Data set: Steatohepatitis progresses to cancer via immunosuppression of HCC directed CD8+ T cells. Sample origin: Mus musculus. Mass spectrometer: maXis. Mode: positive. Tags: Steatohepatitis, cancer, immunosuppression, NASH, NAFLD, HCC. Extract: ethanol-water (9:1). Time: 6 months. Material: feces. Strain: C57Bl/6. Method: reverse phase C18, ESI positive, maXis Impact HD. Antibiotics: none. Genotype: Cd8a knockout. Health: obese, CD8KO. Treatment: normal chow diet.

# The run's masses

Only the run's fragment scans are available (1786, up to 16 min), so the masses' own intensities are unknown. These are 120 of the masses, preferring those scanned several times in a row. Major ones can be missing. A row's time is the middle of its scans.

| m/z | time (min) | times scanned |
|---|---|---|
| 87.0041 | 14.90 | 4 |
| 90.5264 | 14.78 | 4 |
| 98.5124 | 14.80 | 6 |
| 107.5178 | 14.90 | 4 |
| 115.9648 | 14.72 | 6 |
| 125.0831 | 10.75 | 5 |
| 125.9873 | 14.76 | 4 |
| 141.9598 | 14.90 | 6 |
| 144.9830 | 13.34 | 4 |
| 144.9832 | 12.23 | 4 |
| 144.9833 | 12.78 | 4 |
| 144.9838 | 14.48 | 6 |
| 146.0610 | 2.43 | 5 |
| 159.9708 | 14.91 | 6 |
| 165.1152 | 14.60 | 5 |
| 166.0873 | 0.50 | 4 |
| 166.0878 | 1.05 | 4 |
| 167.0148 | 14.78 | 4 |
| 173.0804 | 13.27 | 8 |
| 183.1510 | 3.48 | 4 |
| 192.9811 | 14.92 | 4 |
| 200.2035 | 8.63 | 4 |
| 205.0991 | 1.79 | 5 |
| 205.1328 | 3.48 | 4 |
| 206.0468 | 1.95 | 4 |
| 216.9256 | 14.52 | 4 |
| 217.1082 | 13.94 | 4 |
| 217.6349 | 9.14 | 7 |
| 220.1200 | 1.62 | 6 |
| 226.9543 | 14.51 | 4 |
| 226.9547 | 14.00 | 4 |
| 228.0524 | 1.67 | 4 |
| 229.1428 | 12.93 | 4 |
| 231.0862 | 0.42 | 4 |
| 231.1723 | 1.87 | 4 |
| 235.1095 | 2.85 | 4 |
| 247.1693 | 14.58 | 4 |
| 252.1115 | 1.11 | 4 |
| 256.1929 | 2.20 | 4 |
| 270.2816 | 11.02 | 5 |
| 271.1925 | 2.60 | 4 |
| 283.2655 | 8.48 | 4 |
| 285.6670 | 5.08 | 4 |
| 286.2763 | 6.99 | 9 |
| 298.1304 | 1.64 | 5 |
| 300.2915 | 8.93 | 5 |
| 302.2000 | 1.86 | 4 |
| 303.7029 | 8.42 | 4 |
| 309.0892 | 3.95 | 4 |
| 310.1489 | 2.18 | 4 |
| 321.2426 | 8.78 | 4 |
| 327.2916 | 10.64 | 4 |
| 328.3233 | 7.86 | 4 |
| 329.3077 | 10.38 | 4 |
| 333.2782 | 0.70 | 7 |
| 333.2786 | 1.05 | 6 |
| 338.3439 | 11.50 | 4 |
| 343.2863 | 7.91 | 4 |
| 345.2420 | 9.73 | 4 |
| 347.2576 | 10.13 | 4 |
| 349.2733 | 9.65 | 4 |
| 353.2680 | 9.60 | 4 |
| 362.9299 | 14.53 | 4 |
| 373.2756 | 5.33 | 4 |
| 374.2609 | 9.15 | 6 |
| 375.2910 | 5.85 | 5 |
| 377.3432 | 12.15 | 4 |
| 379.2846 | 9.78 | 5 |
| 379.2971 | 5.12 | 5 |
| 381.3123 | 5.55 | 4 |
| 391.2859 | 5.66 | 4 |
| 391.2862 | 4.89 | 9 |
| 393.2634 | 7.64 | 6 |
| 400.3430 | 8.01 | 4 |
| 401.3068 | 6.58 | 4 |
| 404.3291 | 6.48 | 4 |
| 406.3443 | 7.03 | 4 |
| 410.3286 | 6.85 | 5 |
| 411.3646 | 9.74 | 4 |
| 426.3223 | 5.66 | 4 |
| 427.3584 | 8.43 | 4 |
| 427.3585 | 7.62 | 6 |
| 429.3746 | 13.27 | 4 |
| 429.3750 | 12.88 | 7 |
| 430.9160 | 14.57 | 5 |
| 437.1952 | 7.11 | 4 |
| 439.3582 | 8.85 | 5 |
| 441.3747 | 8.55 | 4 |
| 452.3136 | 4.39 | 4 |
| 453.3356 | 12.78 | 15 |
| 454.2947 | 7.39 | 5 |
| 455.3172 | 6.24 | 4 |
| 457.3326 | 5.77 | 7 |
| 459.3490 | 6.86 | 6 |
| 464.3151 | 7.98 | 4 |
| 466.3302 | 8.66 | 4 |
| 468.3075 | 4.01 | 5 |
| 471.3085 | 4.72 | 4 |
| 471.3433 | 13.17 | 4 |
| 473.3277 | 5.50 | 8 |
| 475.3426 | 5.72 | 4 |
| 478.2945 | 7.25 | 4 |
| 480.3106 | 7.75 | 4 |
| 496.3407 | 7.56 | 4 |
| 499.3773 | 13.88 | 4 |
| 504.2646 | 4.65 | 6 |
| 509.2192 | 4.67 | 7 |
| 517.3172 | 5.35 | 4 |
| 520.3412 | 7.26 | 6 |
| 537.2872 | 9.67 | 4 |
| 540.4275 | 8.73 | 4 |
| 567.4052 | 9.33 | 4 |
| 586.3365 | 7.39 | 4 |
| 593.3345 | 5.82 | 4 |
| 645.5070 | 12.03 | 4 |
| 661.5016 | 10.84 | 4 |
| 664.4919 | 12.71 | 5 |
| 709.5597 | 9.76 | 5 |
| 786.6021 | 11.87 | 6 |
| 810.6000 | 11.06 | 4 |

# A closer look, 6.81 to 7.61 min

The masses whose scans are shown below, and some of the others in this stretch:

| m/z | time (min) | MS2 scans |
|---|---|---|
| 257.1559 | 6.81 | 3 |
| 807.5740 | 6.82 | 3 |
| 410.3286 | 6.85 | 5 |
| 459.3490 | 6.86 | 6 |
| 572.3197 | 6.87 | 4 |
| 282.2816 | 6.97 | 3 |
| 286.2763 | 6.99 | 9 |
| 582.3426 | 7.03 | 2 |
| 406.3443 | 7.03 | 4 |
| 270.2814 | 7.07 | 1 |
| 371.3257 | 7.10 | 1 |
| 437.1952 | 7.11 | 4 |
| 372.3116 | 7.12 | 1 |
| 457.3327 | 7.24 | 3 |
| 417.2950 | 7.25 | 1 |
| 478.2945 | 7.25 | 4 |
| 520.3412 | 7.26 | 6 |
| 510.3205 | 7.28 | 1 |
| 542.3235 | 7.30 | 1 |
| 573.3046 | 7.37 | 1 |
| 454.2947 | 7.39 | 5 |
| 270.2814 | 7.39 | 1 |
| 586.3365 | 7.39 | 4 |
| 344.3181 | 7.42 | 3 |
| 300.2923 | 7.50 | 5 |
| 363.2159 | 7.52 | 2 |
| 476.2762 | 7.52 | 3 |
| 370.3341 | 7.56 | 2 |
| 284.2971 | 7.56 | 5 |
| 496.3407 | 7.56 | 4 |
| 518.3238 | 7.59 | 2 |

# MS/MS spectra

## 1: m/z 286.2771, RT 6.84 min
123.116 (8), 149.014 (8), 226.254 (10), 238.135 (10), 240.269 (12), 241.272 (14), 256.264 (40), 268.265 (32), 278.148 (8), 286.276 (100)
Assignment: Ion formula C17H36NO2+; adduct and structure open. A better scan would help confirm this.

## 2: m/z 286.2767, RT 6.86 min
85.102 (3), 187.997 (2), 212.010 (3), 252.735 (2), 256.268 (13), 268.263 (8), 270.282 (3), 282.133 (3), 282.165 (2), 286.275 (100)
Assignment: Ion formula C17H36NO2+; adduct and structure open. A better scan would help confirm this.

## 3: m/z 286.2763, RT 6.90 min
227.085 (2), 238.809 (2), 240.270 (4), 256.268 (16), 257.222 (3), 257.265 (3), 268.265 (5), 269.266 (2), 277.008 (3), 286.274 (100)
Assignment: Best ion formula, uncertain: C17H36NO2+.

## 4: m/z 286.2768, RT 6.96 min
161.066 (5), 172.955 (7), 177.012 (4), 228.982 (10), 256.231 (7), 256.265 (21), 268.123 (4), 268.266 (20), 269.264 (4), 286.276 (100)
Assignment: Ion formula C17H36NO2+; adduct and structure open. A better scan would help confirm this.

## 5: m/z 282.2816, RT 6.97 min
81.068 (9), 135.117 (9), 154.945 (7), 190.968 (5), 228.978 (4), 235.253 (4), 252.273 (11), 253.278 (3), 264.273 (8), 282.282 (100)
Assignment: Ion formula C18H36NO+; adduct and structure open. A better scan would help confirm this.

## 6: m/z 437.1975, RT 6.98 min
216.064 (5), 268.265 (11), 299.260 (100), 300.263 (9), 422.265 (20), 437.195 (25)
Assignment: Best ion formula, uncertain: C24H30NaO6+. Another ion of the same compound would help confirm this. Much of the strong signal is not assigned to this ion.

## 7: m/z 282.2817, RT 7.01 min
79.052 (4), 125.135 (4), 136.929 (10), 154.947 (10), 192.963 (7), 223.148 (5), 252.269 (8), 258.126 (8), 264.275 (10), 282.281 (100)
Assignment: Ion formula C18H36NO+; adduct and structure open. A better scan would help confirm this.

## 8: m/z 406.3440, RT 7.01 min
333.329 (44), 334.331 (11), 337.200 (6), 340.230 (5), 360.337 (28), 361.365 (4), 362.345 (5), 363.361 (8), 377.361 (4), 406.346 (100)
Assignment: Likely formula C24H43N3O2 ([M+H]+, ion C24H44N3O2+). A better scan would help confirm this. Confidence 0.92.
Peak assignments:
406.346 = precursor
360.337 = C23H42N3+ (CH2O2 lost)
333.329 = C22H41N2+ (C2H3NO2 lost)

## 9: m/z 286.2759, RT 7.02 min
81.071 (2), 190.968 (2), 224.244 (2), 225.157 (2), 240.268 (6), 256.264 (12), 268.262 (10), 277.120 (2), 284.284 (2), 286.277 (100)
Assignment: Likely formula C17H35NO2 ([M+H]+, ion C17H36NO2+). Confidence 0.84.
Peak assignments:
286.277 = precursor
268.262 = C17H34NO+ (H2O lost)
256.264 = C16H34NO+ (CH2O lost)
240.268 = C16H34N+ (CH2O2 lost)
81.071 = C6H9+

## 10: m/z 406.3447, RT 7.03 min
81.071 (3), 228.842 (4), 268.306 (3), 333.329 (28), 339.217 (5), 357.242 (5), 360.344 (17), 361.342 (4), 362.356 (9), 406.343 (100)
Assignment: Likely formula C24H43N3O2 ([M+H]+, ion C24H44N3O2+). Confidence 0.86. Likely class: Carboxylic acids and derivatives. A better scan would help confirm this.
Peak assignments:
406.343 = precursor
362.356 = C23H44N3+ (CO2 lost)
333.329 = C22H41N2+ (C2H3NO2 lost)
81.071 = C6H9+

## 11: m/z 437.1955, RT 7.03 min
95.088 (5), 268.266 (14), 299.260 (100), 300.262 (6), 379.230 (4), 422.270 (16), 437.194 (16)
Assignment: Best ion formula, uncertain: C24H30NaO6+. Another ion of the same compound would help confirm this. Much of the strong signal is not assigned to this ion.

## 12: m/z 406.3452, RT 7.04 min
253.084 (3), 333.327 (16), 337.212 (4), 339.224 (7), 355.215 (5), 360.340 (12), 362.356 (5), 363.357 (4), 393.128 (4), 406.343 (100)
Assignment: Best ion formula, uncertain: C24H44N3O2+. A better scan would help confirm this.

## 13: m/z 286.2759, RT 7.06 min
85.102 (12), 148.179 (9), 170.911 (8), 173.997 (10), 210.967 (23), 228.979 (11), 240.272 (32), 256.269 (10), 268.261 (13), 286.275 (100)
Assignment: Ion formula C17H36NO2+; adduct and structure open. A better scan would help confirm this.

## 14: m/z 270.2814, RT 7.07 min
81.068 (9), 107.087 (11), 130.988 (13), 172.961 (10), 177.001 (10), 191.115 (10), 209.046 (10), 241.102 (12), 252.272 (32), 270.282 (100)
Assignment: Best ion formula, uncertain: C17H36NO+. A better scan would help confirm this.

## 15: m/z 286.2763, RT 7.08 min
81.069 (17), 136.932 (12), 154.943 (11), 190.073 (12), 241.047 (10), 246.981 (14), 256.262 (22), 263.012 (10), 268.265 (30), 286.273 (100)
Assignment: Ion formula C17H36NO2+; adduct and structure open. A better scan would help confirm this.

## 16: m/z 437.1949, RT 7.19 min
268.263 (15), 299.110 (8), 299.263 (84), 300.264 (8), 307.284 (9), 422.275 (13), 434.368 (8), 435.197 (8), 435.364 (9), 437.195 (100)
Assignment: No formula scored well. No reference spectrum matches.

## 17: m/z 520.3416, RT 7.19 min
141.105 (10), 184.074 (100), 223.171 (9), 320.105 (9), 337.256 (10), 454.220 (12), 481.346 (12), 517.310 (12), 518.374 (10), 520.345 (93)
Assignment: Likely formula C26H50NO7P ([M+H]+, ion C26H51NO7P+). Confidence 0.77. Likely class: Glycerophospholipids. A better scan would help confirm this.
Peak assignments:
520.345 = precursor
223.171 = C14H23O2+

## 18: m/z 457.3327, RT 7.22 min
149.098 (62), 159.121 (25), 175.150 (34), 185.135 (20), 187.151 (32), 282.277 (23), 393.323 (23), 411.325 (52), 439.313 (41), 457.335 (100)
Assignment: Best ion formula, uncertain: C29H45O4+.

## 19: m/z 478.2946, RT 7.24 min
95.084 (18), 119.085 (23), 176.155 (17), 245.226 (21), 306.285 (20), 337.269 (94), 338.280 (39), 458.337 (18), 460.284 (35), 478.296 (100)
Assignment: Best ion formula, uncertain: C23H45NO7P+. Confidence 0.58. Likely class: Glycerophospholipids.
Peak assignments:
478.296 = precursor
460.284 = C23H43NO6P+ (H2O lost)
338.280 = C17H41NO3P+
245.226 = C18H29+
119.085 = C9H11+
95.084 = C7H11+

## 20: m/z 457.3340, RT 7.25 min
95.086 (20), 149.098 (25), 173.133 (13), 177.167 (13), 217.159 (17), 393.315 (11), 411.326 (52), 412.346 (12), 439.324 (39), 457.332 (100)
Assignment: Best ion formula, uncertain: C29H45O4+. Confidence 0.57.
Peak assignments:
457.332 = precursor
439.324 = C29H43O3+ (H2O lost)
411.326 = C28H43O2+ (CH2O2 lost)
393.315 = C28H41O+ (CH2O2 + H2O lost)
217.159 = C15H21O+
173.133 = C13H17+
95.086 = C7H11+

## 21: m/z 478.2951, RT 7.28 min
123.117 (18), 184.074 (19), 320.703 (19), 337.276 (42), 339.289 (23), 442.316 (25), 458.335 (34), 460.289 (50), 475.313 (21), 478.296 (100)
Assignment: Best ion formula, uncertain: C23H45NO7P+. A better scan would help confirm this.

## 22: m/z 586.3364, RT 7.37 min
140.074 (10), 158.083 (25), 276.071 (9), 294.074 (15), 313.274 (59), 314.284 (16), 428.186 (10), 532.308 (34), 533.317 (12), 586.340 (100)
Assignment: Likely formula C26H52NO11P ([M+H]+, ion C26H53NO11P+). A better scan would help confirm this. Confidence 0.74.
Peak assignments:
586.340 = precursor
314.284 = C22H36N+
313.274 = C19H37O3+
276.071 = C10H14NO8+
158.083 = C7H12NO3+

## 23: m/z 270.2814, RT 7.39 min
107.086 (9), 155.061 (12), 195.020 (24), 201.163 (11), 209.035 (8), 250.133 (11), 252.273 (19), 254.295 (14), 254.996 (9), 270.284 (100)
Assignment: Neutral losses: H2O to 252.273. No formula scored well. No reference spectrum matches.

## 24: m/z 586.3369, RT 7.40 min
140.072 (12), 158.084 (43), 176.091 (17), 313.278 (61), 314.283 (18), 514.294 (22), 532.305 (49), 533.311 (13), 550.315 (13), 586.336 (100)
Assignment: Likely formula C26H52NO11P ([M+H]+, ion C26H53NO11P+). Confidence 0.78.
Peak assignments:
586.336 = precursor
550.315 = C26H49NO9P+ (2 H2O lost)
533.311 = C23H50O11P+ (C3H3N lost)
532.305 = C26H47NO8P+ (3 H2O lost)
514.294 = C26H45NO7P+
176.091 = C7H14NO4+
140.072 = C7H10NO2+

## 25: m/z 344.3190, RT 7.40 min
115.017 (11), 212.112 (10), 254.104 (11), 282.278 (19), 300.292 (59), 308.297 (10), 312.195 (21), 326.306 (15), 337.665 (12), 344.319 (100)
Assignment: Best ion formula, uncertain: C20H42NO3+.

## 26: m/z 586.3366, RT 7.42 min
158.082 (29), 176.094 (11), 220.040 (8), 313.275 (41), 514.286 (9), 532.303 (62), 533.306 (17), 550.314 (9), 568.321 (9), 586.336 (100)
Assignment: Likely formula C26H52NO11P ([M+H]+, ion C26H53NO11P+). A better scan would help confirm this. Confidence 0.74.
Peak assignments:
586.336 = precursor
568.321 = C26H51NO10P+ (H2O lost)
550.314 = C26H49NO9P+ (2 H2O lost)
532.303 = C26H47NO8P+ (3 H2O lost)
313.275 = C19H37O3+
158.082 = C7H12NO3+

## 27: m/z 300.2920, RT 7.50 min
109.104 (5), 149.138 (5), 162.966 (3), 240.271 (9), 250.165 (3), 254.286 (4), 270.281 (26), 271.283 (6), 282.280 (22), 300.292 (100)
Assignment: Likely formula C18H37NO2 ([M+H]+, ion C18H38NO2+). Confidence 0.83.
Peak assignments:
300.292 = precursor
282.280 = C18H36NO+ (H2O lost)
270.281 = C17H36NO+ (CH2O lost)
254.286 = C17H36N+ (CH2O2 lost)
240.271 = C16H34N+ (C2H4O2 lost)

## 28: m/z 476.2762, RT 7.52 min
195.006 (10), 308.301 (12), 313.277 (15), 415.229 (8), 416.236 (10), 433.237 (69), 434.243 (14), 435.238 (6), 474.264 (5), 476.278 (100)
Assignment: Probably LPE 16:0, C21H44NO7P, as [M+Na]+. Confidence 0.79.
Peak assignments:
476.278 = precursor
433.237 = C19H39NaO7P+ (C2H5N lost)

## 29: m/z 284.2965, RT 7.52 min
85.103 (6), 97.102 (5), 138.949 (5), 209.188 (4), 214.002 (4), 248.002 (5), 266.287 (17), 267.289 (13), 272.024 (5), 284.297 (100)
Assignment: Best ion formula, uncertain: C18H38NO+.

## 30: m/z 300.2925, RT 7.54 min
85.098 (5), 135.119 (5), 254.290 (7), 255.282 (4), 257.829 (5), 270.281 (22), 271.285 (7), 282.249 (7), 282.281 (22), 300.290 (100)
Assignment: Best ion formula, uncertain: C18H38NO2+.

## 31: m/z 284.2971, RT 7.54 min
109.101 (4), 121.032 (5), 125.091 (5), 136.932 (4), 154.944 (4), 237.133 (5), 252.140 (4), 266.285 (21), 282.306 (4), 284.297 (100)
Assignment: Best ion formula, uncertain: C18H38NO+.

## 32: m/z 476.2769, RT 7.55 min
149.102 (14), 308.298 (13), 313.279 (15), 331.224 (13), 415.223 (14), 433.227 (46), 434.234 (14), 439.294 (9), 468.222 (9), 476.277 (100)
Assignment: Ion formula C21H44NNaO7P+; adduct and structure open. A better scan would help confirm this.

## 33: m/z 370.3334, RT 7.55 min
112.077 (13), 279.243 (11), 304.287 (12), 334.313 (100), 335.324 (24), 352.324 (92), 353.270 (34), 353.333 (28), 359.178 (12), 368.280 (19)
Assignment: Best ion formula, uncertain: C22H44NO3+. Confidence 0.81.
Peak assignments:
352.324 = C22H42NO2+ (H2O lost)
334.313 = C22H40NO+ (2 H2O lost)
304.287 = C17H38NO3+ (C5H6 lost)
112.077 = C6H10NO+

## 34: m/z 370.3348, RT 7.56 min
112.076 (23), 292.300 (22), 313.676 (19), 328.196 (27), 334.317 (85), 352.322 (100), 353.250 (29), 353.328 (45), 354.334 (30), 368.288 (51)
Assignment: Best ion formula, uncertain: C22H44NO3+. A better scan would help confirm this.

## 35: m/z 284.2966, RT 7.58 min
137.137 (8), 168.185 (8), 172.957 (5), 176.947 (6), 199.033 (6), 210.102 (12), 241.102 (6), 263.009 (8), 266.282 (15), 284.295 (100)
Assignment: Best ion formula, uncertain: C18H38NO+.

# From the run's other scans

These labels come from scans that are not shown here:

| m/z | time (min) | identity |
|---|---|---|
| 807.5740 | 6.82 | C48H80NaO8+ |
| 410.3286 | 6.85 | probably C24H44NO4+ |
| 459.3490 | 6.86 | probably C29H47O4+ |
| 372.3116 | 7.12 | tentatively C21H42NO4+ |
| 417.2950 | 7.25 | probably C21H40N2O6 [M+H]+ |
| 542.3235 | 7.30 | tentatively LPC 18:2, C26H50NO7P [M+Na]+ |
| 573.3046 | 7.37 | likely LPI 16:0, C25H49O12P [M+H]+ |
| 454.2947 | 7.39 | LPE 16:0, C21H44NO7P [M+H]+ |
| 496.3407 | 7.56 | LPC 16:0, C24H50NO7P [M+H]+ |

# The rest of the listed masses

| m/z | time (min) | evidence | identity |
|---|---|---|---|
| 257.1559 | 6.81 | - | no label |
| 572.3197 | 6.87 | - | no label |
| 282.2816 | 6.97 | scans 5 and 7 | probably C18H36NO+ |
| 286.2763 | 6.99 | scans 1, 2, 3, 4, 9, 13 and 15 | probably C17H35NO2 [M+H]+ |
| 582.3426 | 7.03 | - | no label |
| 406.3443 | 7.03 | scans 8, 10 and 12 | probably C24H43N3O2 [M+H]+ |
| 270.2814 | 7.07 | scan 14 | tentatively C17H36NO+ |
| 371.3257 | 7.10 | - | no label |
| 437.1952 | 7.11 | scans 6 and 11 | tentatively C24H30NaO6+ (the spectrum may be mixed) |
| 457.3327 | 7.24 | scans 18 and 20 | tentatively C29H45O4+ |
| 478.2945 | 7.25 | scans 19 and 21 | tentatively C23H45NO7P+ |
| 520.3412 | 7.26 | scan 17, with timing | probably [M+H]+ of the molecule that gives 542.3235 (tentatively LPC 18:2) |
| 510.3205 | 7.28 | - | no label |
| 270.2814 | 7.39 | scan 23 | no label |
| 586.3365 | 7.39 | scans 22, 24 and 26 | probably C26H52NO11P [M+H]+ |
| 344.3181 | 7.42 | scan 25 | tentatively C20H42NO3+ |
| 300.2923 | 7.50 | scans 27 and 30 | probably C18H37NO2 [M+H]+ |
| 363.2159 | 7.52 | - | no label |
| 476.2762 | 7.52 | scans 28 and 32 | likely LPE 16:0, C21H44NO7P [M+Na]+ |
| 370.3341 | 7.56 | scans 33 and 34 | tentatively C22H44NO3+ |
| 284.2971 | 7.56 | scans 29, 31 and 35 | tentatively C18H38NO+ |
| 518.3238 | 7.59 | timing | probably [M+Na]+ of the molecule that gives 496.3407 (LPC 16:0) |

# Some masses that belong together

- At 7.30 min, 2 masses probably come from one molecule, tentatively LPC 18:2 (C26H50NO7P): 542.3235 [M+Na]+ and 520.3412 [M+H]+.
- At 7.56 min, 2 masses probably come from one molecule, LPC 16:0 (C24H50NO7P): 496.3407 [M+H]+ and 518.3238 [M+Na]+.